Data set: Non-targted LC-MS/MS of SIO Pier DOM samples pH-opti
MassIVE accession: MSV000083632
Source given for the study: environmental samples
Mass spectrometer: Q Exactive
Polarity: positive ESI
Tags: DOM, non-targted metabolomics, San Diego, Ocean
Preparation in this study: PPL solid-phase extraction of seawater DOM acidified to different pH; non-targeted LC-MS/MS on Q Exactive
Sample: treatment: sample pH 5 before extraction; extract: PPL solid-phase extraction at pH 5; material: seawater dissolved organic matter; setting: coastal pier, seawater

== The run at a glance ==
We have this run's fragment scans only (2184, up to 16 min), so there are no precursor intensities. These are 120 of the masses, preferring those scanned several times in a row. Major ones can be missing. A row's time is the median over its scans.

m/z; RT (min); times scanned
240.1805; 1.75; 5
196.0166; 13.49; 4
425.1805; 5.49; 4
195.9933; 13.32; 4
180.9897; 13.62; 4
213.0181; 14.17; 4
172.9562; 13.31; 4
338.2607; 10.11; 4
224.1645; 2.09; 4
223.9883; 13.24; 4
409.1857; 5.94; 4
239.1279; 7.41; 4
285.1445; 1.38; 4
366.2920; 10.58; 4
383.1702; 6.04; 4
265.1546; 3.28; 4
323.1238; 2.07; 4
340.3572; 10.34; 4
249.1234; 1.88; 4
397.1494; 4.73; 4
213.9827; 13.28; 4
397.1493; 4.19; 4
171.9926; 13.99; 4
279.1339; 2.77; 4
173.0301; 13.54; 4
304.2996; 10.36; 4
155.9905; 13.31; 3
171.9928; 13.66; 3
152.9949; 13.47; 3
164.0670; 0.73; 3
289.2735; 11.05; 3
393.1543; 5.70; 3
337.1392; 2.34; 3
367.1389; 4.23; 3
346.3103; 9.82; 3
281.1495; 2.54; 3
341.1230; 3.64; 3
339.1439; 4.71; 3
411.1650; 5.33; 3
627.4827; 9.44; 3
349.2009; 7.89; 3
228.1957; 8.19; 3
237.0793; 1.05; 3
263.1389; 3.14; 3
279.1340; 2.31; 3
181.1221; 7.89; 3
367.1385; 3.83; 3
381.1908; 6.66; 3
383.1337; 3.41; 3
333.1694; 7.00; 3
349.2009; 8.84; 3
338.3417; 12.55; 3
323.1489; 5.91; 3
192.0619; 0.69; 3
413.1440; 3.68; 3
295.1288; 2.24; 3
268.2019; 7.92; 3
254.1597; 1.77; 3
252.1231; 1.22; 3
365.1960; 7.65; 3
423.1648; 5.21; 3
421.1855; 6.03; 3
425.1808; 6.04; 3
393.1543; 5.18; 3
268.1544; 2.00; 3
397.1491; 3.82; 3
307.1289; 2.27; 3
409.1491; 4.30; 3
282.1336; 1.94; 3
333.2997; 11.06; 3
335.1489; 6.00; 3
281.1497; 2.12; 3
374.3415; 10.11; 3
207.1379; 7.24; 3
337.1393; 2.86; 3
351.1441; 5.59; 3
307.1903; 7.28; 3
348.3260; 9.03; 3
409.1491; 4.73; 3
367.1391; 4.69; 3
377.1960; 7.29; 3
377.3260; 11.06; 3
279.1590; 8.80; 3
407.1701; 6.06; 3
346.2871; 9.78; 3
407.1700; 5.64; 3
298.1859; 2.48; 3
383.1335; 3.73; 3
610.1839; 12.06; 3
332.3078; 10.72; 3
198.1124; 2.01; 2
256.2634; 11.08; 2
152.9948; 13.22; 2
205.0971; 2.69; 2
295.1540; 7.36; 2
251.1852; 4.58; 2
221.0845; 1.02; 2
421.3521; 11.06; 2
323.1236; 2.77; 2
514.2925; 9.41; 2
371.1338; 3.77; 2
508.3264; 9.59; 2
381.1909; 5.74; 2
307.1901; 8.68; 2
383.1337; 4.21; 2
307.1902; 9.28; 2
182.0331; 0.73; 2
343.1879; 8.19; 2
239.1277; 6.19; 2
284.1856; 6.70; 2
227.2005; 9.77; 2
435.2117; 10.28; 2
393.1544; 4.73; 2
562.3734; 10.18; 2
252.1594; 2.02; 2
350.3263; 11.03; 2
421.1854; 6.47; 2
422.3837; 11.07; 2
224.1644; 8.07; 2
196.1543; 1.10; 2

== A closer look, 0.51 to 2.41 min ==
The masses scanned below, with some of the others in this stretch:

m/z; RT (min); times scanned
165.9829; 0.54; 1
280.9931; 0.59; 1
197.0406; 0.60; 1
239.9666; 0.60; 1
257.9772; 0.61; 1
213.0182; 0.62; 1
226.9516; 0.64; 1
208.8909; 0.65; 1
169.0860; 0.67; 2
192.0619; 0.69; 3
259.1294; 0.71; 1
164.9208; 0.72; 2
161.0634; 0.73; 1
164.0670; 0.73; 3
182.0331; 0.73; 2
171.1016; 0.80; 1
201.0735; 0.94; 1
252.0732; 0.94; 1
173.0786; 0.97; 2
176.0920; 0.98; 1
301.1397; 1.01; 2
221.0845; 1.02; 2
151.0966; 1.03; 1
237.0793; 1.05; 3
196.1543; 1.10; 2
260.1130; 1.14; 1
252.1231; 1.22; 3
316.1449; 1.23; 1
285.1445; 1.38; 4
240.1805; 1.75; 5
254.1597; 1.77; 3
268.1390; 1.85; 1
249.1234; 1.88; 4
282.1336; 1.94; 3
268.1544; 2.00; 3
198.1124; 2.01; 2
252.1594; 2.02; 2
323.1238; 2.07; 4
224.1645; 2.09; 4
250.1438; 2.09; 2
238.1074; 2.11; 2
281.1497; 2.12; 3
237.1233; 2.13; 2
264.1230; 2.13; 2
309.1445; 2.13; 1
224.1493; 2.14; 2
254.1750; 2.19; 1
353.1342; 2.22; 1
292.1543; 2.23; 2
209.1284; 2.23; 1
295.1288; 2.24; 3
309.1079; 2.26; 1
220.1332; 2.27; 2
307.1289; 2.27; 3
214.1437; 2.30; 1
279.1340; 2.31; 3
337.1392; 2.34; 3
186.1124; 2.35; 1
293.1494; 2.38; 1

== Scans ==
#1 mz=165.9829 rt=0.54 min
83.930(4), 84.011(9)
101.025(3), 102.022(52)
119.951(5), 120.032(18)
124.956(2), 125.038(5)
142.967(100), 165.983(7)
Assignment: Likely inorganic or metal-containing ion. (p = 0.80)

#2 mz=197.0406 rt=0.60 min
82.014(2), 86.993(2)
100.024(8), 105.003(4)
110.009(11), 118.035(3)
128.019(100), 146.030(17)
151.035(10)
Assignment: Reads as magnesium adduct ion (MgC6H9N2O4+). (p = 0.82)

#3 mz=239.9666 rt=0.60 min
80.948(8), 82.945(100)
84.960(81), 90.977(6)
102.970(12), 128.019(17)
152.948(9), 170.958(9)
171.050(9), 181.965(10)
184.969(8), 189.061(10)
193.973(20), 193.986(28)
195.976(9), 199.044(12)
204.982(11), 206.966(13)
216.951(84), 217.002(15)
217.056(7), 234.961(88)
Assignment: Likely inorganic or metal-containing ion. (p = 0.80)

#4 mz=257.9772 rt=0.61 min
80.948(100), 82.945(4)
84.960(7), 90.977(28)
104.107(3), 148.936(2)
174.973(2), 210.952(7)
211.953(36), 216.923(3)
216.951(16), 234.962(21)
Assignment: Likely inorganic or metal-containing ion. (p = 0.80)

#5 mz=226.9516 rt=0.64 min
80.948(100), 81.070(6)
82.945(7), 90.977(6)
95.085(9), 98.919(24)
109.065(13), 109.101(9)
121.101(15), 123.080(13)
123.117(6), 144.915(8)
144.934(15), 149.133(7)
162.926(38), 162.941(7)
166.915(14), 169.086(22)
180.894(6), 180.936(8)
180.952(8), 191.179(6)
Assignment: Likely salt cluster ion. This scan alone may not settle the call. (p = 0.78)

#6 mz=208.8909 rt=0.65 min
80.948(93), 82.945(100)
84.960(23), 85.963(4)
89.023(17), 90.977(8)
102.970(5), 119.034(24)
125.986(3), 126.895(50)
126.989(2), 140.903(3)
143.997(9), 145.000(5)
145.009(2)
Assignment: Likely inorganic or metal-containing ion. (p = 0.80)

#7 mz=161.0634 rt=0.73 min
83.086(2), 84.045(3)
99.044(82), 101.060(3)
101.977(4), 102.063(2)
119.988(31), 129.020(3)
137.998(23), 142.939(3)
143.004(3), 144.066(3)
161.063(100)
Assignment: Ion formula probably C7H13O2S+. This ion alone may not settle the call. (p = 0.61).
Peaks:
- m/z 99.044 C5H7O2+ loss of C2H6S
- m/z 161.063 C7H13O2S+ (precursor)

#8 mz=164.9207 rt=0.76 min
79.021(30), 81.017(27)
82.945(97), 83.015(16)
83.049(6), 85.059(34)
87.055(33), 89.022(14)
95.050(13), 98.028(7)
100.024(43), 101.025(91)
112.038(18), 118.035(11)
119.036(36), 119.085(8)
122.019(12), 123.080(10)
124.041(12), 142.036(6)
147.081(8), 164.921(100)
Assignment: Formula: undetermined. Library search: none.

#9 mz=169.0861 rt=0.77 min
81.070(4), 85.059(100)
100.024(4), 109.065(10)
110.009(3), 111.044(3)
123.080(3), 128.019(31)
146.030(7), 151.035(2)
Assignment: The ion is C9H13O3+. This scan alone may not settle the call. Some main peaks are unassigned, so the spectrum may be mixed.

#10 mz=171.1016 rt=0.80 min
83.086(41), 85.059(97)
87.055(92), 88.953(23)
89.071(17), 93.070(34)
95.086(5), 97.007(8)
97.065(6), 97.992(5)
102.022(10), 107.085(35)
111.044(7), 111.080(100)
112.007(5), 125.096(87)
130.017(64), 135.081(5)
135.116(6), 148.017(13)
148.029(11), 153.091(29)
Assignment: Ion C9H15O3+, likely [M+H]+ of C9H14O3; structure open.

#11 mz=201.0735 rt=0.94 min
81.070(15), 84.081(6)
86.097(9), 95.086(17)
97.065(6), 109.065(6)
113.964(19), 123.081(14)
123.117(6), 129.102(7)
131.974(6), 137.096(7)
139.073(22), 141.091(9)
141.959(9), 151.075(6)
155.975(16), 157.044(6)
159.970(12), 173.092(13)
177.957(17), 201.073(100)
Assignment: Formula: undetermined. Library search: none.

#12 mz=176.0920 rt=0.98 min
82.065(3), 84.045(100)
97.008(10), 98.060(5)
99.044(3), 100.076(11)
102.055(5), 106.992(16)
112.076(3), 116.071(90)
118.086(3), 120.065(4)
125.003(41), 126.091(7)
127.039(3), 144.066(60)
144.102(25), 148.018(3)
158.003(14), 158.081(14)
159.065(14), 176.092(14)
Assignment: Tentatively dimethyl 2-aminopentanedioate, COC(=O)CCC(N)C(=O)OC (C7H13NO4, [M+H]+). (p = 0.67). Likely class: Carboxylic acids and derivatives.
Structure candidates for C7H13NO4 [M+H]+, most likely first:
- dimethyl 2-aminopentanedioate, COC(=O)CCC(N)C(=O)OC (67%)
- not listed (33%)
Peaks:
- m/z 84.045 C4H6NO+ loss of C3H8O3
- m/z 98.060 C5H8NO+ loss of C2H6O3
- m/z 100.076 C5H10NO+ loss of C2H4O3
- m/z 102.055 C4H8NO2+ loss of C3H6O2
- m/z 116.071 C5H10NO2+ loss of C2H4O2
- m/z 120.065 C4H10NO3+ loss of C3H4O
- m/z 144.066 C6H10NO3+ loss of CH4O
- m/z 158.081 C7H12NO3+ loss of H2O
- m/z 159.065 C7H11O4+ loss of NH3
- m/z 176.092 C7H14NO4+ (precursor)

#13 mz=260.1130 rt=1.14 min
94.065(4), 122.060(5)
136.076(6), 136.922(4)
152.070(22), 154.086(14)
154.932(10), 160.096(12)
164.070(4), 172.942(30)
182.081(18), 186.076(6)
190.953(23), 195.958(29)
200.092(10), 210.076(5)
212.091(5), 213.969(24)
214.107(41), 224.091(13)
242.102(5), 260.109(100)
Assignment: Mass differences fit H2O to 242.102, 2 H2O to 224.091, CH2O2 to 214.107, C2H4O2 to 200.092. By mass alone: 160.096 C7H14NO3+, 154.086 C8H12NO2+, 152.070 C8H10NO2+, 136.076 C8H10NO+, 122.060 C7H8NO+, 94.065 C6H8N+. Formula: undetermined. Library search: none.

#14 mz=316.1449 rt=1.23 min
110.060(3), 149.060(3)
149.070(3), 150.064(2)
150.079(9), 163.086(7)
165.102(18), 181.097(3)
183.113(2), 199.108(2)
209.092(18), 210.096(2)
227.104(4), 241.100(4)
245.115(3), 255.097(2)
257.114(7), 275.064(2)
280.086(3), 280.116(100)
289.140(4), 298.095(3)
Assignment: By mass alone: 165.102 C9H13N2O+, 163.086 C9H11N2O+. Formula: undetermined. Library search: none.

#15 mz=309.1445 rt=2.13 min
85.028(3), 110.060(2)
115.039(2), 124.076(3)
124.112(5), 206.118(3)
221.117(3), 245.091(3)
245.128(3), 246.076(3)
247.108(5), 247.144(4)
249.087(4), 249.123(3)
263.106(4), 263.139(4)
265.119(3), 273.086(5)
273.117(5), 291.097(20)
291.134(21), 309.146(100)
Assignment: The ion is C15H21N2O5+. This scan alone may not settle the call. (p = 0.96).
Peaks:
- m/z 85.028 C4H5O2+
- m/z 110.060 C6H8NO+
- m/z 115.039 C5H7O3+
- m/z 124.076 C7H10NO+
- m/z 124.112 C8H14N+
- m/z 206.118 C12H16NO2+
- m/z 221.117 C13H17O3+ loss of C2H4N2O2
- m/z 245.091 C13H13N2O3+
- m/z 245.128 C14H17N2O2+ loss of CH2O2 + H2O
- m/z 246.076 C13H12NO4+
- m/z 247.108 C13H15N2O3+ loss of C2H6O2
- m/z 247.144 C14H19N2O2+ loss of CH2O3
- m/z 249.087 C12H13N2O4+ loss of C3H8O
- m/z 249.123 C13H17N2O3+ loss of C2H4O2
- m/z 263.139 C14H19N2O3+ loss of CH2O2
- m/z 265.119 C13H17N2O4+ loss of C2H4O
- m/z 291.134 C15H19N2O4+ loss of H2O
- m/z 309.146 C15H21N2O5+ (precursor)

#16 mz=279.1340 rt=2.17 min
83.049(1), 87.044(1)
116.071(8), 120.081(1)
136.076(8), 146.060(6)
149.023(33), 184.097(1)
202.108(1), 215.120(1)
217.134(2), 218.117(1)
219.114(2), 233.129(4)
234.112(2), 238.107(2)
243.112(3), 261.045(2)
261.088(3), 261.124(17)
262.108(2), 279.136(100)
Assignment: Mass differences fit H2O to 261.124, CH2O2 to 233.129. By mass alone: 136.076 C8H10NO+, 116.071 C5H10NO2+. Formula: undetermined. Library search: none.

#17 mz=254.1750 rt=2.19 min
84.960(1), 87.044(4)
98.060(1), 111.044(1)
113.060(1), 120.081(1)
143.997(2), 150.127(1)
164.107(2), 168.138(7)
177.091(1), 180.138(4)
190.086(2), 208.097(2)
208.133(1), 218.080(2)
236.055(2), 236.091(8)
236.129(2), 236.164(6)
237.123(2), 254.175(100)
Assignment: Ion formula probably C14H24NO3+. (p = 0.89).
Peaks:
- m/z 87.044 C4H7O2+
- m/z 98.060 C5H8NO+
- m/z 111.044 C6H7O2+
- m/z 113.060 C6H9O2+
- m/z 120.081 C8H10N+
- m/z 150.127 C10H16N+
- m/z 164.107 C10H14NO+ loss of C4H10O2
- m/z 168.138 C10H18NO+ loss of C4H6O2
- m/z 177.091 C11H13O2+
- m/z 180.138 C11H18NO+ loss of C3H6O2
- m/z 208.133 C12H18NO2+ loss of C2H6O
- m/z 236.164 C14H22NO2+ loss of H2O
- m/z 254.175 C14H24NO3+ (precursor)

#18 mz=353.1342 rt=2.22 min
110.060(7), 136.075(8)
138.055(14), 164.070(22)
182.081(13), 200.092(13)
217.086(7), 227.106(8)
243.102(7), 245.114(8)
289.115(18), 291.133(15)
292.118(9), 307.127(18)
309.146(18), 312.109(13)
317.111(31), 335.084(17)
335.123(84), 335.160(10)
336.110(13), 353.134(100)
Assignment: Ion formula probably C16H21N2O7+. This scan alone may not settle the call. (p = 0.75).
Peaks:
- m/z 110.060 C6H8NO+
- m/z 136.075 C8H10NO+
- m/z 138.055 C7H8NO2+
- m/z 164.070 C9H10NO2+
- m/z 182.081 C9H12NO3+
- m/z 200.092 C9H14NO4+
- m/z 217.086 C13H13O3+
- m/z 227.106 C15H15O2+
- m/z 243.102 C15H15O3+
- m/z 245.114 C10H17N2O5+
- m/z 289.115 C12H19NO7+•
- m/z 291.133 C15H19N2O4+ loss of CH2O3
- m/z 292.118 C15H18NO5+ loss of CH3NO2
- m/z 335.123 C16H19N2O6+ loss of H2O
- m/z 353.134 C16H21N2O7+ (precursor)

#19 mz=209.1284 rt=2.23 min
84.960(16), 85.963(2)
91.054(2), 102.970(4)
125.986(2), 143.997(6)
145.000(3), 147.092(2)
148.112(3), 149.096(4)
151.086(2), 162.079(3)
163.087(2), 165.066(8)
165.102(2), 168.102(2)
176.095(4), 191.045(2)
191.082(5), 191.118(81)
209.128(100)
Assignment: Ion formula probably C11H17N2O2+. (p = 0.84).
Peaks:
- m/z 149.096 C10H13O+ loss of CH4N2O
- m/z 165.066 C8H9N2O2+ loss of C3H8
- m/z 191.118 C11H15N2O+ loss of H2O
- m/z 209.128 C11H17N2O2+ (precursor)

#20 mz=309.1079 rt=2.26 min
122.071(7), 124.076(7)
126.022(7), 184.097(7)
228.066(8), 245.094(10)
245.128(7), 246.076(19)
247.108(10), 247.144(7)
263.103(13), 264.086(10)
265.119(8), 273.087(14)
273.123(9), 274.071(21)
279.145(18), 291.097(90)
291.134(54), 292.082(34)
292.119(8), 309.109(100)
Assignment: Ion formula probably C14H17N2O6+. This spectrum alone may not be enough to confirm it. (p = 0.76).
Peaks:
- m/z 124.076 C7H10NO+
- m/z 184.097 C9H14NO3+
- m/z 228.066 C13H10NO3+
- m/z 246.076 C13H12NO4+ loss of CH5NO2
- m/z 247.108 C13H15N2O3+ loss of CH2O3
- m/z 263.103 C13H15N2O4+ loss of CH2O2
- m/z 264.086 C13H14NO5+ loss of CH3NO
- m/z 273.087 C14H13N2O4+ loss of 2 H2O
- m/z 274.071 C14H12NO5+ loss of H2O + NH3
- m/z 291.097 C14H15N2O5+ loss of H2O
- m/z 292.082 C14H14NO6+ loss of NH3
- m/z 309.109 C14H17N2O6+ (precursor)

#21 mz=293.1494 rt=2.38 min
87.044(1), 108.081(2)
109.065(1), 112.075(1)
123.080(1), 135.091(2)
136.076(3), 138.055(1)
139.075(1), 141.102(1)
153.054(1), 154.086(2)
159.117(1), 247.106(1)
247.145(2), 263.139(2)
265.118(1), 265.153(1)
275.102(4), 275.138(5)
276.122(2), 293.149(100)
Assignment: Ion C15H21N2O4+, likely [M+H]+ of C15H20N2O4; structure open. (p = 0.79).
Peaks:
- m/z 87.044 C4H7O2+
- m/z 108.081 C7H10N+
- m/z 109.065 C7H9O+
- m/z 112.075 C6H10NO+
- m/z 123.080 C8H11O+
- m/z 135.091 C8H11N2+
- m/z 136.076 C8H10NO+
- m/z 138.055 C7H8NO2+
- m/z 139.075 C8H11O2+
- m/z 141.102 C7H13N2O+
- m/z 153.054 C8H9O3+
- m/z 154.086 C8H12NO2+
- m/z 159.117 C12H15+
- m/z 263.139 C14H19N2O3+ loss of CH2O
- m/z 265.118 C13H17N2O4+ loss of C2H4
- m/z 265.153 C14H21N2O3+ loss of CO
- m/z 275.138 C15H19N2O3+ loss of H2O
- m/z 276.122 C15H18NO4+ loss of NH3
- m/z 293.149 C15H21N2O4+ (precursor)

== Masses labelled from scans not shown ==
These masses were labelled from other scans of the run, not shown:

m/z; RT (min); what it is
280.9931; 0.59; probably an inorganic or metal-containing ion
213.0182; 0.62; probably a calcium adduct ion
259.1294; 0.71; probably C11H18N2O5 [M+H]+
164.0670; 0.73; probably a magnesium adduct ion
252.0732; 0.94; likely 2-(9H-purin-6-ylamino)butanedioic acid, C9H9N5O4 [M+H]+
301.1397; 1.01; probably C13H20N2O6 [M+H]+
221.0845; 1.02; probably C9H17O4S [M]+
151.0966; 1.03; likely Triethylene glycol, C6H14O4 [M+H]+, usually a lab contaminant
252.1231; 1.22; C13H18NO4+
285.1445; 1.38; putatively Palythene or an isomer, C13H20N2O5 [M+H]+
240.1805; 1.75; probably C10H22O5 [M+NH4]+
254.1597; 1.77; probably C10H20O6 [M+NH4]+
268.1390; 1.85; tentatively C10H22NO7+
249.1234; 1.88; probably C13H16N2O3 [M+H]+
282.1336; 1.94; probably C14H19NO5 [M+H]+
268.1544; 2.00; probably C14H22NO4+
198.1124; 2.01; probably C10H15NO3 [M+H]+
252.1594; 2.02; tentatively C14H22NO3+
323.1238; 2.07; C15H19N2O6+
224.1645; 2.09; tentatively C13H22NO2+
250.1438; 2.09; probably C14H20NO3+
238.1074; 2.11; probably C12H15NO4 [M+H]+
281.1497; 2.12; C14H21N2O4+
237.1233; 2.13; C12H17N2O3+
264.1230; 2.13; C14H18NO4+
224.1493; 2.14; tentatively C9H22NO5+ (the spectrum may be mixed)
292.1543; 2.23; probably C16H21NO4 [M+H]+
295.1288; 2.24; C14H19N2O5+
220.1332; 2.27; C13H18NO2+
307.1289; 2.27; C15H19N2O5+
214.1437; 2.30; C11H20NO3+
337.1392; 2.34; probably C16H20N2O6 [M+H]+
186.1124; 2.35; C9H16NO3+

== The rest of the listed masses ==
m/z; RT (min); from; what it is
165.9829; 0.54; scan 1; probably an inorganic or metal-containing ion
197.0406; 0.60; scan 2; probably a magnesium adduct ion
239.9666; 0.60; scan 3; probably an inorganic or metal-containing ion
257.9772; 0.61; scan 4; probably an inorganic or metal-containing ion
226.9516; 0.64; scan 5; probably a salt cluster ion
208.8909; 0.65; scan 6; probably an inorganic or metal-containing ion
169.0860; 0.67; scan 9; probably C9H13O3+ (the spectrum may be mixed)
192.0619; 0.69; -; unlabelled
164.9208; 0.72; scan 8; unlabelled
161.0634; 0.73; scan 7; tentatively C7H13O2S+
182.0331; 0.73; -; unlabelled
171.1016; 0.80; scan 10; probably C9H14O3 [M+H]+
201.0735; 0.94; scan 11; unlabelled
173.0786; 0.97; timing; probably [M+Na]+ of the molecule that gives 151.0966 (likely Triethylene glycol), usually a lab contaminant
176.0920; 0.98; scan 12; tentatively dimethyl 2-aminopentanedioate, C7H13NO4 [M+H]+
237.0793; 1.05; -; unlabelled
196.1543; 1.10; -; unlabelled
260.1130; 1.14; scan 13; unlabelled
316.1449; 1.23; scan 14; unlabelled
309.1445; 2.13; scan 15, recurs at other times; probably C15H21N2O5+ (perhaps background, or a peak's tail)
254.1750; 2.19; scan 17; tentatively C14H24NO3+
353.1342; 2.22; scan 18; tentatively C16H21N2O7+
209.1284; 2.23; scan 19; tentatively C11H17N2O2+
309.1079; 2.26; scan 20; tentatively C14H17N2O6+
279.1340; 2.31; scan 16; unlabelled
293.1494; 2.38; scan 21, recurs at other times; probably C15H20N2O4 [M+H]+ (perhaps background, or a peak's tail)

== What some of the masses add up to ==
- At 1.03 min, 2 masses probably come from one molecule, likely Triethylene glycol (C6H14O4), usually a lab contaminant: 151.0966 [M+H]+ and 173.0786 [M+Na]+.